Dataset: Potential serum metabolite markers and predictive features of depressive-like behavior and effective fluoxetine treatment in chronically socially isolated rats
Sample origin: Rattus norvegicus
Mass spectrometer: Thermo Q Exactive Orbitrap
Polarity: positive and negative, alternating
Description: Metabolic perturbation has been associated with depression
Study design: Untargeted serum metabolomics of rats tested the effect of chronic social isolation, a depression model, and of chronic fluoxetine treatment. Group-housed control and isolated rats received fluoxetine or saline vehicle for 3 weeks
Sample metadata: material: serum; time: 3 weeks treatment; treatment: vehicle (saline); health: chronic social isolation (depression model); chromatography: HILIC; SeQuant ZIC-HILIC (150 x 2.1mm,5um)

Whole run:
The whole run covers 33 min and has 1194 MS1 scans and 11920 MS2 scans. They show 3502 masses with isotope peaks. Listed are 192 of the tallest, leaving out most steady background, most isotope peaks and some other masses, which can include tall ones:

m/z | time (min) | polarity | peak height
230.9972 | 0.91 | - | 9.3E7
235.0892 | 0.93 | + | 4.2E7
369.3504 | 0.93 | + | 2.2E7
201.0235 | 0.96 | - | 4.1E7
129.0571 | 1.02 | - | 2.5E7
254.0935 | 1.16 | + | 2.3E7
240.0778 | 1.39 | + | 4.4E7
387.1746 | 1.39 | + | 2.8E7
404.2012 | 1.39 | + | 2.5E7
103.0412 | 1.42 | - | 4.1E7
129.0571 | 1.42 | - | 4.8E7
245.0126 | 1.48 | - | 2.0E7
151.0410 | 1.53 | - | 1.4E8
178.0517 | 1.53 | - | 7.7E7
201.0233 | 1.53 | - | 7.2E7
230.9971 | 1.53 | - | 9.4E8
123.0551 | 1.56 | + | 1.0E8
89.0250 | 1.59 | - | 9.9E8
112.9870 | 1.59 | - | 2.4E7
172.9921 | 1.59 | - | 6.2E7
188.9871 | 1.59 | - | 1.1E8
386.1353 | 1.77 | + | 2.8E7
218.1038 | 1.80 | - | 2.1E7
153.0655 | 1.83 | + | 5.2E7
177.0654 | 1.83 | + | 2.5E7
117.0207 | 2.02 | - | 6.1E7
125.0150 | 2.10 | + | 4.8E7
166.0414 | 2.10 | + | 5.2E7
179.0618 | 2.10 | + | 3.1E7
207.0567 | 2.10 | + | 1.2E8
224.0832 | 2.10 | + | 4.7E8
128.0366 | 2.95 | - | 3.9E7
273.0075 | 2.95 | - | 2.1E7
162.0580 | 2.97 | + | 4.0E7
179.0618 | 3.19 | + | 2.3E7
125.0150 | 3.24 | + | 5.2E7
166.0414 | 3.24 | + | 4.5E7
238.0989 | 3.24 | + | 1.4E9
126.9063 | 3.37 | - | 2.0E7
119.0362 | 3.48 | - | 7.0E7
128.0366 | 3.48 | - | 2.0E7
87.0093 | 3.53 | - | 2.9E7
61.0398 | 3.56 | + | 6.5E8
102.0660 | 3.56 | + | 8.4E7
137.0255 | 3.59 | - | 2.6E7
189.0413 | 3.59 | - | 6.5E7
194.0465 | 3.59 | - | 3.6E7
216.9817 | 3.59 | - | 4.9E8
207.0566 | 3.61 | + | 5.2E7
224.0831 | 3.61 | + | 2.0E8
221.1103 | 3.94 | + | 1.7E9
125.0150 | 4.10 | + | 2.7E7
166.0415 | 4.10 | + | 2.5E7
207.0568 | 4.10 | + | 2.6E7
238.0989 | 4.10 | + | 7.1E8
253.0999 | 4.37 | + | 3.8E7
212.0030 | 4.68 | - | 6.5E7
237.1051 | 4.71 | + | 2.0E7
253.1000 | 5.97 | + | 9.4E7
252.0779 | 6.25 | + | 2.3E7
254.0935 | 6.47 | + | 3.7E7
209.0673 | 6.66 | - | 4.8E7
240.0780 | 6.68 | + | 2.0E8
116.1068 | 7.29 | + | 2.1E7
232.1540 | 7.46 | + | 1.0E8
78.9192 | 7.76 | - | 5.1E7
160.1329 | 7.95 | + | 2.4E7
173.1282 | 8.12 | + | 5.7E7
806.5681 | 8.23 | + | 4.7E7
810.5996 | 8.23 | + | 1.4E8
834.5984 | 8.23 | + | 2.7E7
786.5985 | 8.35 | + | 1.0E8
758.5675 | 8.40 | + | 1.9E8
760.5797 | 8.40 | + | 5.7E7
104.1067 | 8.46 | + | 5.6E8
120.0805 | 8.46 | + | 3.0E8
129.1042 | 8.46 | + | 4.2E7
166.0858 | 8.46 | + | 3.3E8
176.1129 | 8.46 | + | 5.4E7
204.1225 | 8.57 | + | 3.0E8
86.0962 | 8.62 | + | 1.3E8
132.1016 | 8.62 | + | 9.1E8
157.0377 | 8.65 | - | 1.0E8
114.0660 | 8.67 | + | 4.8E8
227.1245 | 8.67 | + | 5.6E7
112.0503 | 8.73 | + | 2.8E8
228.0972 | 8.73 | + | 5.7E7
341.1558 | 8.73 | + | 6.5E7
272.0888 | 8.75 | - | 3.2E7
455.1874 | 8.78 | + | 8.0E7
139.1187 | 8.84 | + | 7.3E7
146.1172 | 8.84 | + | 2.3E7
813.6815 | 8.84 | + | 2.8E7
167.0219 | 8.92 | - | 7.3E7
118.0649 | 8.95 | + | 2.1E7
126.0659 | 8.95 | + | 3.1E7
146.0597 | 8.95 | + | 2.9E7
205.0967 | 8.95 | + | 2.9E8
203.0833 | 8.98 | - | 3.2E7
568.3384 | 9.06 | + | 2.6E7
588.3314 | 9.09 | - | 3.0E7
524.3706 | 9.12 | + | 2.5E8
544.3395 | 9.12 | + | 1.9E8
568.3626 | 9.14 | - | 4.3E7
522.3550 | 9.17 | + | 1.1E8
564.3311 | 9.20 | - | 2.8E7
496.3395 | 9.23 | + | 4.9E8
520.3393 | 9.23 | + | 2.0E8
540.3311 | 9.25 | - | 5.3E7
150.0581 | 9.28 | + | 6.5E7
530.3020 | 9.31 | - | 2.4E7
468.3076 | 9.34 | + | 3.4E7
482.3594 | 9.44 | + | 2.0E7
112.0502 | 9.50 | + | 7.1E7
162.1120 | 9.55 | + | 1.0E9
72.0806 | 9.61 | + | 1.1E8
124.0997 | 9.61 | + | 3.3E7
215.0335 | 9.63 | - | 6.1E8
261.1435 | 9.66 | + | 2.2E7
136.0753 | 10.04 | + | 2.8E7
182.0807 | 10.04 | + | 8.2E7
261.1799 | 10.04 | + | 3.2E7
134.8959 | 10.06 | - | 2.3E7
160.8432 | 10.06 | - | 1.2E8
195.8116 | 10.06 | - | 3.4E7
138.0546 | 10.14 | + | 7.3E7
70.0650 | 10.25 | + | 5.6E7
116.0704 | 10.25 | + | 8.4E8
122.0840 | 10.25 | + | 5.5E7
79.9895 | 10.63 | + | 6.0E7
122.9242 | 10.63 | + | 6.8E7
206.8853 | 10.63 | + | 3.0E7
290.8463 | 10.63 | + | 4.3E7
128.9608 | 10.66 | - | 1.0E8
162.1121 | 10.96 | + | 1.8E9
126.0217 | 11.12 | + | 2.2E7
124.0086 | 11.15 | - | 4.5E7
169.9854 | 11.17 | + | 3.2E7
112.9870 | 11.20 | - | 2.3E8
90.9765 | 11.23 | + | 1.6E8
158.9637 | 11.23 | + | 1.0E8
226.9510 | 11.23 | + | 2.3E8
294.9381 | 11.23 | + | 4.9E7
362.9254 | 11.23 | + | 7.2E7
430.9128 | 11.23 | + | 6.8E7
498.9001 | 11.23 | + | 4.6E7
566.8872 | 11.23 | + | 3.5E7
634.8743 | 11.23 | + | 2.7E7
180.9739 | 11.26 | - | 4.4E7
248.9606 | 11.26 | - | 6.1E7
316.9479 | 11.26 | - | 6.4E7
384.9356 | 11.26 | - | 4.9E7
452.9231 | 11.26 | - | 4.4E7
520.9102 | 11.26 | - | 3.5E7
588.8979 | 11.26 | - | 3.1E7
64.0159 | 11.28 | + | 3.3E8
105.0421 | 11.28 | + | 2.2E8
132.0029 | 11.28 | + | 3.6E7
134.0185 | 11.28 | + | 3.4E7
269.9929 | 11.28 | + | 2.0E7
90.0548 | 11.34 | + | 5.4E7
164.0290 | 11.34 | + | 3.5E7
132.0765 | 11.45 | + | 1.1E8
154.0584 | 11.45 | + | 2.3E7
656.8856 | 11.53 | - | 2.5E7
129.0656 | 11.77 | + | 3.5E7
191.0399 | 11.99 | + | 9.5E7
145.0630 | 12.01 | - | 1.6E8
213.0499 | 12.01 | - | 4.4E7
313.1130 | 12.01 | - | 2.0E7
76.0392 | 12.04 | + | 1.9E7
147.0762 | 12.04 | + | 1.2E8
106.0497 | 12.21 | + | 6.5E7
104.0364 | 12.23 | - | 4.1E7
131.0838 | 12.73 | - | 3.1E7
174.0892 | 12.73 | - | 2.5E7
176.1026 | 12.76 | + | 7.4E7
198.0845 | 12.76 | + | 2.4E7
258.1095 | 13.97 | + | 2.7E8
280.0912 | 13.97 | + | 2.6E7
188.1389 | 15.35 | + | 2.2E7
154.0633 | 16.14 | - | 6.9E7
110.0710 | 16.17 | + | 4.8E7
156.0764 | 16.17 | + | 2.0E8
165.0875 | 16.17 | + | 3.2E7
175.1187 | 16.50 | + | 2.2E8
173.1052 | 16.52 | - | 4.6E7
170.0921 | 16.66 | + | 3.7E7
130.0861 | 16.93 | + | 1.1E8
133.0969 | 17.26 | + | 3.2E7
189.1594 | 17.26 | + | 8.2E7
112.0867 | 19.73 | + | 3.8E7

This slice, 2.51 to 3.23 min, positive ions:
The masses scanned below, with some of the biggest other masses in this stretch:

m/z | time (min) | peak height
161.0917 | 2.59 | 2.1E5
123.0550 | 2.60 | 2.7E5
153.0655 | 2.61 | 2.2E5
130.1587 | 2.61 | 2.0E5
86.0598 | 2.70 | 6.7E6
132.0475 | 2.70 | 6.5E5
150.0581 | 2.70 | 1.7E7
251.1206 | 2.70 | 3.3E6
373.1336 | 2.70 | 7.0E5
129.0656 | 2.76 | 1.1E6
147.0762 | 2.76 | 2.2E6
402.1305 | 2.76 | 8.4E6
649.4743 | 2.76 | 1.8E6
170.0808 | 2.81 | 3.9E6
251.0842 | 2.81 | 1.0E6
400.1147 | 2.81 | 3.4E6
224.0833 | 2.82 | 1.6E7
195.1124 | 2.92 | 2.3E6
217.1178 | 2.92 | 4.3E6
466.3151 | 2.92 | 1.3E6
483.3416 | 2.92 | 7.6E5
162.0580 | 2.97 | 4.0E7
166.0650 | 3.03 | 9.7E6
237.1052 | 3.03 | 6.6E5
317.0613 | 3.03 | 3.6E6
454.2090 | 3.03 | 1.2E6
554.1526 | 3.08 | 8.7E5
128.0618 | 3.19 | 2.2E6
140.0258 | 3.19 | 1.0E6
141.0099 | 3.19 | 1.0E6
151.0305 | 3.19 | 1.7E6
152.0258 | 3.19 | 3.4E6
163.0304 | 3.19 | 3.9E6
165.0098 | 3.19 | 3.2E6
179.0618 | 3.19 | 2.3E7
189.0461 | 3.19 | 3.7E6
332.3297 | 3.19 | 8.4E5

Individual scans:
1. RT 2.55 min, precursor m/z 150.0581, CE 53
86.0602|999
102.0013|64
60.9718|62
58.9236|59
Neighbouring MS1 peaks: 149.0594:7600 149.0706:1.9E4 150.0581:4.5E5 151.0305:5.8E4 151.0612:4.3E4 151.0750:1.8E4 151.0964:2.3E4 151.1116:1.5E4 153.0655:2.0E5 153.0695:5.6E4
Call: Ion formula C5H12NO2S+; adduct and structure open.
Peak formulas, by exact mass:
  86.0602 C4H8NO+ loss of CH4OS
  102.0013 C3H4NOS+

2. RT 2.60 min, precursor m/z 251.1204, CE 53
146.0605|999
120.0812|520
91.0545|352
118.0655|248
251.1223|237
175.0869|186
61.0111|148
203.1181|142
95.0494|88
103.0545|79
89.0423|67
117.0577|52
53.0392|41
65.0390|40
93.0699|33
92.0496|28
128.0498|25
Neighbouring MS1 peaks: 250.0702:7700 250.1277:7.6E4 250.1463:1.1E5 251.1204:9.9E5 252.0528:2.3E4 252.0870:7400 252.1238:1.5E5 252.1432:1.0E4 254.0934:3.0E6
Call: Ion formula C13H19N2OS+; adduct and structure open.
Peak formulas, by exact mass:
  53.0392 C4H5+
  61.0111 C2H5S+
  89.0423 C4H9S+
  91.0545 C7H7+
  95.0494 C6H7O+
  103.0545 C8H7+
  118.0655 C8H8N+
  120.0812 C8H10N+
  146.0605 C9H8NO+
  175.0869 C10H11N2O+ loss of C3H8S
  203.1181 C12H15N2O+ loss of CH4S
  251.1223 precursor

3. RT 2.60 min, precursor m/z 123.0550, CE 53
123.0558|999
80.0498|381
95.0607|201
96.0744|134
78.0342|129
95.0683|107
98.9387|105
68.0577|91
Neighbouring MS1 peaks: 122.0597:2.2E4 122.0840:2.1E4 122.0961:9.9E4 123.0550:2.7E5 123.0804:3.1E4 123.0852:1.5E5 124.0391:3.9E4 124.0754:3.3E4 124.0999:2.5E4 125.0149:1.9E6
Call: C6H7N2O+; most likely C6H6N2O as [M+H]+. No structure assigned.
Peak formulas, by exact mass:
  78.0342 C5H4N+ loss of CH3NO
  80.0498 C5H6N+ loss of HNCO
  95.0607 C5H7N2+ loss of CO
  123.0558 precursor
Ranked candidates for C6H6N2O [M+H]+:
  Nicotinamide, NC(=O)c1cccnc1 5%
  2-amino-4-iminocyclohexa-2,5-dien-1-one, N=C1C=CC(=O)C(N)=C1 5%
  Isonicotinamide, NC(=O)c1ccncc1 5%
  4,5-dihydro-1H-pyrrolo[3,4-b]pyrrol-6-one, O=C1NCc2cc[nH]c21 3%
  not listed 82%

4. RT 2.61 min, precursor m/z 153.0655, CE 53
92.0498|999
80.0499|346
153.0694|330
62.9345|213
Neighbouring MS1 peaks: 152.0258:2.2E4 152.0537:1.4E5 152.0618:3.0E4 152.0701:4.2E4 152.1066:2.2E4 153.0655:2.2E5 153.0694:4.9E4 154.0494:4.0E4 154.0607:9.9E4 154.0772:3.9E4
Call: Ion formula C7H9N2O2+; adduct and structure open.
Peak formulas, by exact mass:
  80.0499 C5H6N+ loss of C2H3NO2
  92.0498 C6H6N+ loss of CH3NO2
Ranked candidates for C7H8N2O2 [M+H]+:
  (2-hydroxyphenyl)urea, NC(=O)Nc1ccccc1O 7%
  4-(1H-pyrrol-2-yl)-1,3-oxazolidin-2-one, O=C1NC(c2ccc[nH]2)CO1 3%
  not listed 90%

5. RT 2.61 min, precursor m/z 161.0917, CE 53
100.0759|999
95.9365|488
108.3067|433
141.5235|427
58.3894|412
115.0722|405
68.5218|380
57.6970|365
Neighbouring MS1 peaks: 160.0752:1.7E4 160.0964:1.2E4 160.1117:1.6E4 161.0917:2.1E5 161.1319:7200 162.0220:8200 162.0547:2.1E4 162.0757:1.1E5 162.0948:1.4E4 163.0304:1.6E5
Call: Ion formula C6H13N2O3+; adduct and structure open. Much of the strong signal is not assigned to this ion.

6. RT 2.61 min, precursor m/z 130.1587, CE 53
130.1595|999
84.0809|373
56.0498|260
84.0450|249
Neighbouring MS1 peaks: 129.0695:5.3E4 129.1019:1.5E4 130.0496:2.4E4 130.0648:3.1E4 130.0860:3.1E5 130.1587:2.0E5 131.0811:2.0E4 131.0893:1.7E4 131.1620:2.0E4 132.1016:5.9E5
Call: Tentative composition C8H20N+. The spectrum may be mixed.

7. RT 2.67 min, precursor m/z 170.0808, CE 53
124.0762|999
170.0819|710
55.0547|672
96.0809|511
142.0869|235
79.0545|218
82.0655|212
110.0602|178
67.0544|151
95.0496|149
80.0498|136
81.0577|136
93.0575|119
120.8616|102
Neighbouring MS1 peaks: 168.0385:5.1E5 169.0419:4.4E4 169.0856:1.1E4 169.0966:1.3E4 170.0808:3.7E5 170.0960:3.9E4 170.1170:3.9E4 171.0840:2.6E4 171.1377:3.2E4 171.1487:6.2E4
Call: Ion formula C8H12NO3+; adduct and structure open.
Peak formulas, by exact mass:
  55.0547 C4H7+
  67.0544 C5H7+
  79.0545 C6H7+ loss of C2H5NO3
  80.0498 C5H6N+ loss of C3H6O3
  82.0655 C5H8N+ loss of C3H4O3
  93.0575 C6H7N+•
  95.0496 C6H7O+ loss of C2H5NO2
  96.0809 C6H10N+ loss of C2H2O3
  110.0602 C6H8NO+ loss of C2H4O2
  124.0762 C7H10NO+ loss of CH2O2
  142.0869 C7H12NO2+ loss of CO
  170.0819 precursor

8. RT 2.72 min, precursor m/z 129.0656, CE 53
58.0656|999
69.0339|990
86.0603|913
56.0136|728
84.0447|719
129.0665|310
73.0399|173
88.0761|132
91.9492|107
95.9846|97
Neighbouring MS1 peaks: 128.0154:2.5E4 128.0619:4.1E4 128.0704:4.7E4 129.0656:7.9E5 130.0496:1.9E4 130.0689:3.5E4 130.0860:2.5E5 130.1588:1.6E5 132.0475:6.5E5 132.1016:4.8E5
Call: [M+H]+ of 5,6-dihydro thymine (C5H8N2O2); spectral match. CC1CNC(=O)NC1=O. Class: Organoheterocyclic compounds / Diazines.
Peak formulas, by exact mass:
  56.0136 C2H2NO+ loss of C3H7NO
  58.0656 C3H8N+ loss of C2HNO2
  69.0339 C4H5O+ loss of CH4N2O
  73.0399 C2H5N2O+ loss of C3H4O
  84.0447 C4H6NO+ loss of CH3NO
  86.0603 C4H8NO+ loss of HNCO
  129.0665 precursor

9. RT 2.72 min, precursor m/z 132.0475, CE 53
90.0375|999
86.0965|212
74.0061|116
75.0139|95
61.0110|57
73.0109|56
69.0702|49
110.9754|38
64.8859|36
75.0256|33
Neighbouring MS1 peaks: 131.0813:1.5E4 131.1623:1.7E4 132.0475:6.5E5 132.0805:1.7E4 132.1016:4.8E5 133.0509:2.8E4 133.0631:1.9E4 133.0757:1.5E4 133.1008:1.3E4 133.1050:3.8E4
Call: Ion formula C5H10NOS+; adduct and structure open.
Peak formulas, by exact mass:
  61.0110 C2H5S+ loss of C3H5NO
  69.0702 C5H9+ loss of HNOS
  73.0109 C3H5S+ loss of C2H5NO
  74.0061 C2H4NS+ loss of C3H6O
  90.0375 C3H8NS+ loss of C2H2O
Ranked candidates for C5H9NOS [M+H]+:
  N-(2-methylsulfanylethenyl)acetamide, CSC=CNC(C)=O 35%
  not listed 65%

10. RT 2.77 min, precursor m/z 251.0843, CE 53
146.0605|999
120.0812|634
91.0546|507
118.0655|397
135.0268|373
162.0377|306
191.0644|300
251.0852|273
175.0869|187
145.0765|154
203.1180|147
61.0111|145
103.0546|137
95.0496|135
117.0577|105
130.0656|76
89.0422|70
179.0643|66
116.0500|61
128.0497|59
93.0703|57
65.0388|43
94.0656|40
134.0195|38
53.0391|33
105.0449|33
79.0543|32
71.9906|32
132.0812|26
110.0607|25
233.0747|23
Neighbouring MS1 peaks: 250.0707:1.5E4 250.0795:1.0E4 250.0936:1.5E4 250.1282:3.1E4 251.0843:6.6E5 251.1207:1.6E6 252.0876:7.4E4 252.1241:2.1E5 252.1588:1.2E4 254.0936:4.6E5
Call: Tentative composition C12H15N2O2S+. The spectrum may be mixed.
Peak formulas, by exact mass:
  61.0111 C2H5S+
  65.0388 C5H5+
  89.0422 C4H9S+
  91.0546 C7H7+
  93.0703 C7H9+
  95.0496 C6H7O+
  103.0546 C8H7+
  116.0500 C8H6N+
  117.0577 C8H7N+•
  118.0655 C8H8N+
  120.0812 C8H10N+
  128.0497 C9H6N+
  130.0656 C9H8N+
  135.0268 C8H7S+
  145.0765 C9H9N2+
  146.0605 C9H8NO+
  162.0377 C9H8NS+ loss of C3H7NO2
  175.0869 C10H11N2O+ loss of C2H4OS
  179.0643 C9H11N2S+ loss of C3H4O2
  191.0644 C10H11N2S+ loss of C2H4O2
  203.1180 C12H15N2O+ loss of OS
  251.0852 precursor

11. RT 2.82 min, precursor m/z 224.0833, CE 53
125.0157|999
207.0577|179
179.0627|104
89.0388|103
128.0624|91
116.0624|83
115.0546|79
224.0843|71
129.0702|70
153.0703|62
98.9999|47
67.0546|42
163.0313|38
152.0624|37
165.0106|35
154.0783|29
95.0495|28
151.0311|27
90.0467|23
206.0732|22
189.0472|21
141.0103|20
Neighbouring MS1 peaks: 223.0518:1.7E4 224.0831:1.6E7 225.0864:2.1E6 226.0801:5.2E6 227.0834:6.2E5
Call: Level 3: C12H14ClNO | [M+H]+ | Norketamine or isomer | NC1(c2ccccc2Cl)CCCCC1=O.
Peak formulas, by exact mass:
  67.0546 C5H7+
  95.0495 C6H7O+
  115.0546 C9H7+
  125.0157 C7H6Cl+ loss of C5H9NO
  129.0702 C10H9+ loss of C2H6ClNO
  141.0103 C7H6ClO+ loss of C5H9N
  151.0311 C9H8Cl+ loss of C3H7NO
  163.0313 C10H8Cl+ loss of C2H7NO
  165.0106 C9H6ClO+ loss of C3H9N
  179.0627 C11H12Cl+ loss of CH3NO
  189.0472 C12H10Cl+ loss of H2O + NH3
  206.0732 C12H13ClN+ loss of H2O
  207.0577 C12H12ClO+ loss of NH3
  224.0843 precursor

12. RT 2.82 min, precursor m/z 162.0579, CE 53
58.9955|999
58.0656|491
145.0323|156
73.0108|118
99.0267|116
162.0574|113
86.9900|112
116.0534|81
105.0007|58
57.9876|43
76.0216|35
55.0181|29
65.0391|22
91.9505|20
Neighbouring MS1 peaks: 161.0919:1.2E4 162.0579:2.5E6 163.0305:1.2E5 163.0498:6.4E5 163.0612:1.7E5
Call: C6H12NO2S+; most likely C6H11NO2S as [M+H]+. No structure assigned.
Peak formulas, by exact mass:
  58.0656 C3H8N+
  58.9955 C2H3S+
  73.0108 C3H5S+ loss of C3H7NO2
  86.9900 C3H3OS+ loss of C3H9NO
  99.0267 C5H7S+ loss of CH5NO2
  105.0007 C3H5O2S+ loss of C3H7N
  116.0534 C5H10NS+ loss of CH2O2
  145.0323 C6H9O2S+ loss of NH3
  162.0574 precursor
Ranked candidates for C6H11NO2S [M+H]+:
  CC1(C)NC(C(=O)O)CS1 29%
  2-ethyl-1,3-thiazolidine-4-carboxylic acid, CCC1NC(C(=O)O)CS1 24%
  6-methylthiomorpholine-3-carboxylic acid, CC1CNC(C(=O)O)CS1 4%
  not listed 43%

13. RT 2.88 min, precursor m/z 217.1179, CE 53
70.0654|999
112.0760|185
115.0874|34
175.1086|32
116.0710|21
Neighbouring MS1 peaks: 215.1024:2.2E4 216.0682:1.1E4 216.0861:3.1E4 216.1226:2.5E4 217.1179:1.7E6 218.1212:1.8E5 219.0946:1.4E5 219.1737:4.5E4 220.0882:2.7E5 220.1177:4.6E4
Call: Level 3: C9H16N2O4 | [M+H]+ | 2,5-Bis(acetylamino)pentanoic acid or isomer | CC(=O)NCCCC(NC(C)=O)C(=O)O.
Peak formulas, by exact mass:
  70.0654 C4H8N+
  112.0760 C6H10NO+
  115.0874 C5H11N2O+
  116.0710 C5H10NO2+
  175.1086 C7H15N2O3+ loss of C2H2O

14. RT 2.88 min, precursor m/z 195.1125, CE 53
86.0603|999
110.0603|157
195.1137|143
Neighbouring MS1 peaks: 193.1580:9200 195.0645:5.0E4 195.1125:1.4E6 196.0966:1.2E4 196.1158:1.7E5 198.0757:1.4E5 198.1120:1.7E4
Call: Ion formula C10H15N2O2+; adduct and structure open.
Peak formulas, by exact mass:
  86.0603 C4H8NO+
  110.0603 C6H8NO+ loss of C4H7NO
  195.1137 precursor

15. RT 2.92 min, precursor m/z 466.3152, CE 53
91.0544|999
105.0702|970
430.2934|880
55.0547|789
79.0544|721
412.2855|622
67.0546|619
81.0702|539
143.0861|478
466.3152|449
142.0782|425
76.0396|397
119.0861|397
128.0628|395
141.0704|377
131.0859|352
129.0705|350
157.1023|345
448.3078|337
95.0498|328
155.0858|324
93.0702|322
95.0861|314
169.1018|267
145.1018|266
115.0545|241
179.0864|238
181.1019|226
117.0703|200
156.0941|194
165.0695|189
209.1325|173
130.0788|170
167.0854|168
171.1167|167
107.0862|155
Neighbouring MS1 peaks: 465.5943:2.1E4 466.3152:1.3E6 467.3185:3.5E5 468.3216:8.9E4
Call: [M+H]+ of C26H43NO6; probably glycocholic acid, CC(CCC(=O)NCC(=O)O)C1CCC2C3C(O)CC4CC(O)CCC4(C)C3CC(O)C12C or a near isomer.
Peak formulas, by exact mass:
  55.0547 C4H7+
  67.0546 C5H7+
  76.0396 C2H6NO2+
  79.0544 C6H7+
  81.0702 C6H9+
  91.0544 C7H7+
  93.0702 C7H9+
  95.0498 C6H7O+
  95.0861 C7H11+
  105.0702 C8H9+
  107.0862 C8H11+
  115.0545 C9H7+
  117.0703 C9H9+
  119.0861 C9H11+
  128.0628 C10H8+•
  129.0705 C10H9+
  130.0788 C10H10+•
  131.0859 C10H11+
  141.0704 C11H9+
  142.0782 C11H10+•
  143.0861 C11H11+
  145.1018 C11H13+
  155.0858 C12H11+
  156.0941 C12H12+•
  157.1023 C12H13+
  165.0695 C13H9+
  167.0854 C13H11+
  169.1018 C13H13+
  171.1167 C13H15+
  179.0864 C14H11+
  181.1019 C14H13+
  209.1325 C16H17+
  412.2855 C26H38NO3+ loss of 3 H2O
  448.3078 C26H42NO5+ loss of H2O
  466.3152 precursor

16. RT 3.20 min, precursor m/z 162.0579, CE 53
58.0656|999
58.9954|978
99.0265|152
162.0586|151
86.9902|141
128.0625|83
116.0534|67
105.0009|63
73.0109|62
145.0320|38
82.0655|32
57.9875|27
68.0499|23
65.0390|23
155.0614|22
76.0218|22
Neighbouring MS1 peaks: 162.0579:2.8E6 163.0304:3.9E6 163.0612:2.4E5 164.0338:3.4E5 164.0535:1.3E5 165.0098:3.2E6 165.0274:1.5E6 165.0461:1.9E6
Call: C6H12NO2S+; most likely C6H11NO2S as [M+H]+. No structure assigned. Class: Carboxylic acids and derivatives.
Peak formulas, by exact mass:
  58.0656 C3H8N+
  58.9954 C2H3S+
  73.0109 C3H5S+ loss of C3H7NO2
  86.9902 C3H3OS+ loss of C3H9NO
  99.0265 C5H7S+ loss of CH5NO2
  105.0009 C3H5O2S+ loss of C3H7N
  116.0534 C5H10NS+ loss of CH2O2
  162.0586 precursor
Ranked candidates for C6H11NO2S [M+H]+:
  CC1(C)NC(C(=O)O)CS1 29%
  2-ethyl-1,3-thiazolidine-4-carboxylic acid, CCC1NC(C(=O)O)CS1 24%
  6-methylthiomorpholine-3-carboxylic acid, CC1CNC(C(=O)O)CS1 4%
  not listed 43%

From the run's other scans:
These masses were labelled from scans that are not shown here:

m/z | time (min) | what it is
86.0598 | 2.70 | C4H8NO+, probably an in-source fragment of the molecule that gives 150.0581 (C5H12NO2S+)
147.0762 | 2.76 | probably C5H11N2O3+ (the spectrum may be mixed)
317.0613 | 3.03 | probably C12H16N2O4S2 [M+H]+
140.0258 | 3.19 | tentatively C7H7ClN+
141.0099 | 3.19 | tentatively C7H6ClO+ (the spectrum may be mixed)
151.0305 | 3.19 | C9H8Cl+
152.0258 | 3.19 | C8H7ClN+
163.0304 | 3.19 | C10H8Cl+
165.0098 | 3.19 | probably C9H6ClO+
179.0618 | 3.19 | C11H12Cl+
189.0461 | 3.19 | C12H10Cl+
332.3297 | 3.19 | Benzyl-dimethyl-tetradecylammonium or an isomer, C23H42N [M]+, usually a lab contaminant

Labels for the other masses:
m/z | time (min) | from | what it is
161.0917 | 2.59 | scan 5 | probably C6H13N2O3+ (the spectrum may be mixed)
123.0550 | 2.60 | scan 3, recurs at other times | probably C6H6N2O [M+H]+ (perhaps background, or a peak's tail)
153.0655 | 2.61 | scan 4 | C7H9N2O2+
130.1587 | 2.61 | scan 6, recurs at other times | tentatively C8H20N+ (the spectrum may be mixed) (perhaps background, or a peak's tail)
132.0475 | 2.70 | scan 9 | C5H10NOS+
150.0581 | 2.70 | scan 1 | C5H12NO2S+
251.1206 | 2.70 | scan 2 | C13H19N2OS+
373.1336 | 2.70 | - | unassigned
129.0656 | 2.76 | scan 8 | putatively 5,6-dihydro thymine, C5H8N2O2 [M+H]+
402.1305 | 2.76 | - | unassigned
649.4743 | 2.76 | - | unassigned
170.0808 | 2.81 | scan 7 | C8H12NO3+
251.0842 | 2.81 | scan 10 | tentatively C12H15N2O2S+ (the spectrum may be mixed)
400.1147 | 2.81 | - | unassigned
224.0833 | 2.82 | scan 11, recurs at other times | tentatively Norketamine or an isomer, C12H14ClNO [M+H]+ (perhaps background, or a peak's tail)
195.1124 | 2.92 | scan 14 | C10H15N2O2+
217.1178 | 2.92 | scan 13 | tentatively 2,5-Bis(acetylamino)pentanoic acid or an isomer, C9H16N2O4 [M+H]+
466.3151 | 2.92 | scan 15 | likely glycocholic acid or an isomer, C26H43NO6 [M+H]+
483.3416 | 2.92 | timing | probably [M+NH4]+ of the molecule that gives 466.3151 (likely glycocholic acid or an isomer)
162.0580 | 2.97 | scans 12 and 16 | probably C6H11NO2S [M+H]+
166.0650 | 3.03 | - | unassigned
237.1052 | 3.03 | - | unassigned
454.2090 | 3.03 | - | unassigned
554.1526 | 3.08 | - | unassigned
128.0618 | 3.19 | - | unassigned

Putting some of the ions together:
- At 2.92 min, 2 masses probably come from one molecule, likely glycocholic acid or an isomer (C26H43NO6): 466.3151 [M+H]+ and 483.3416 [M+NH4]+.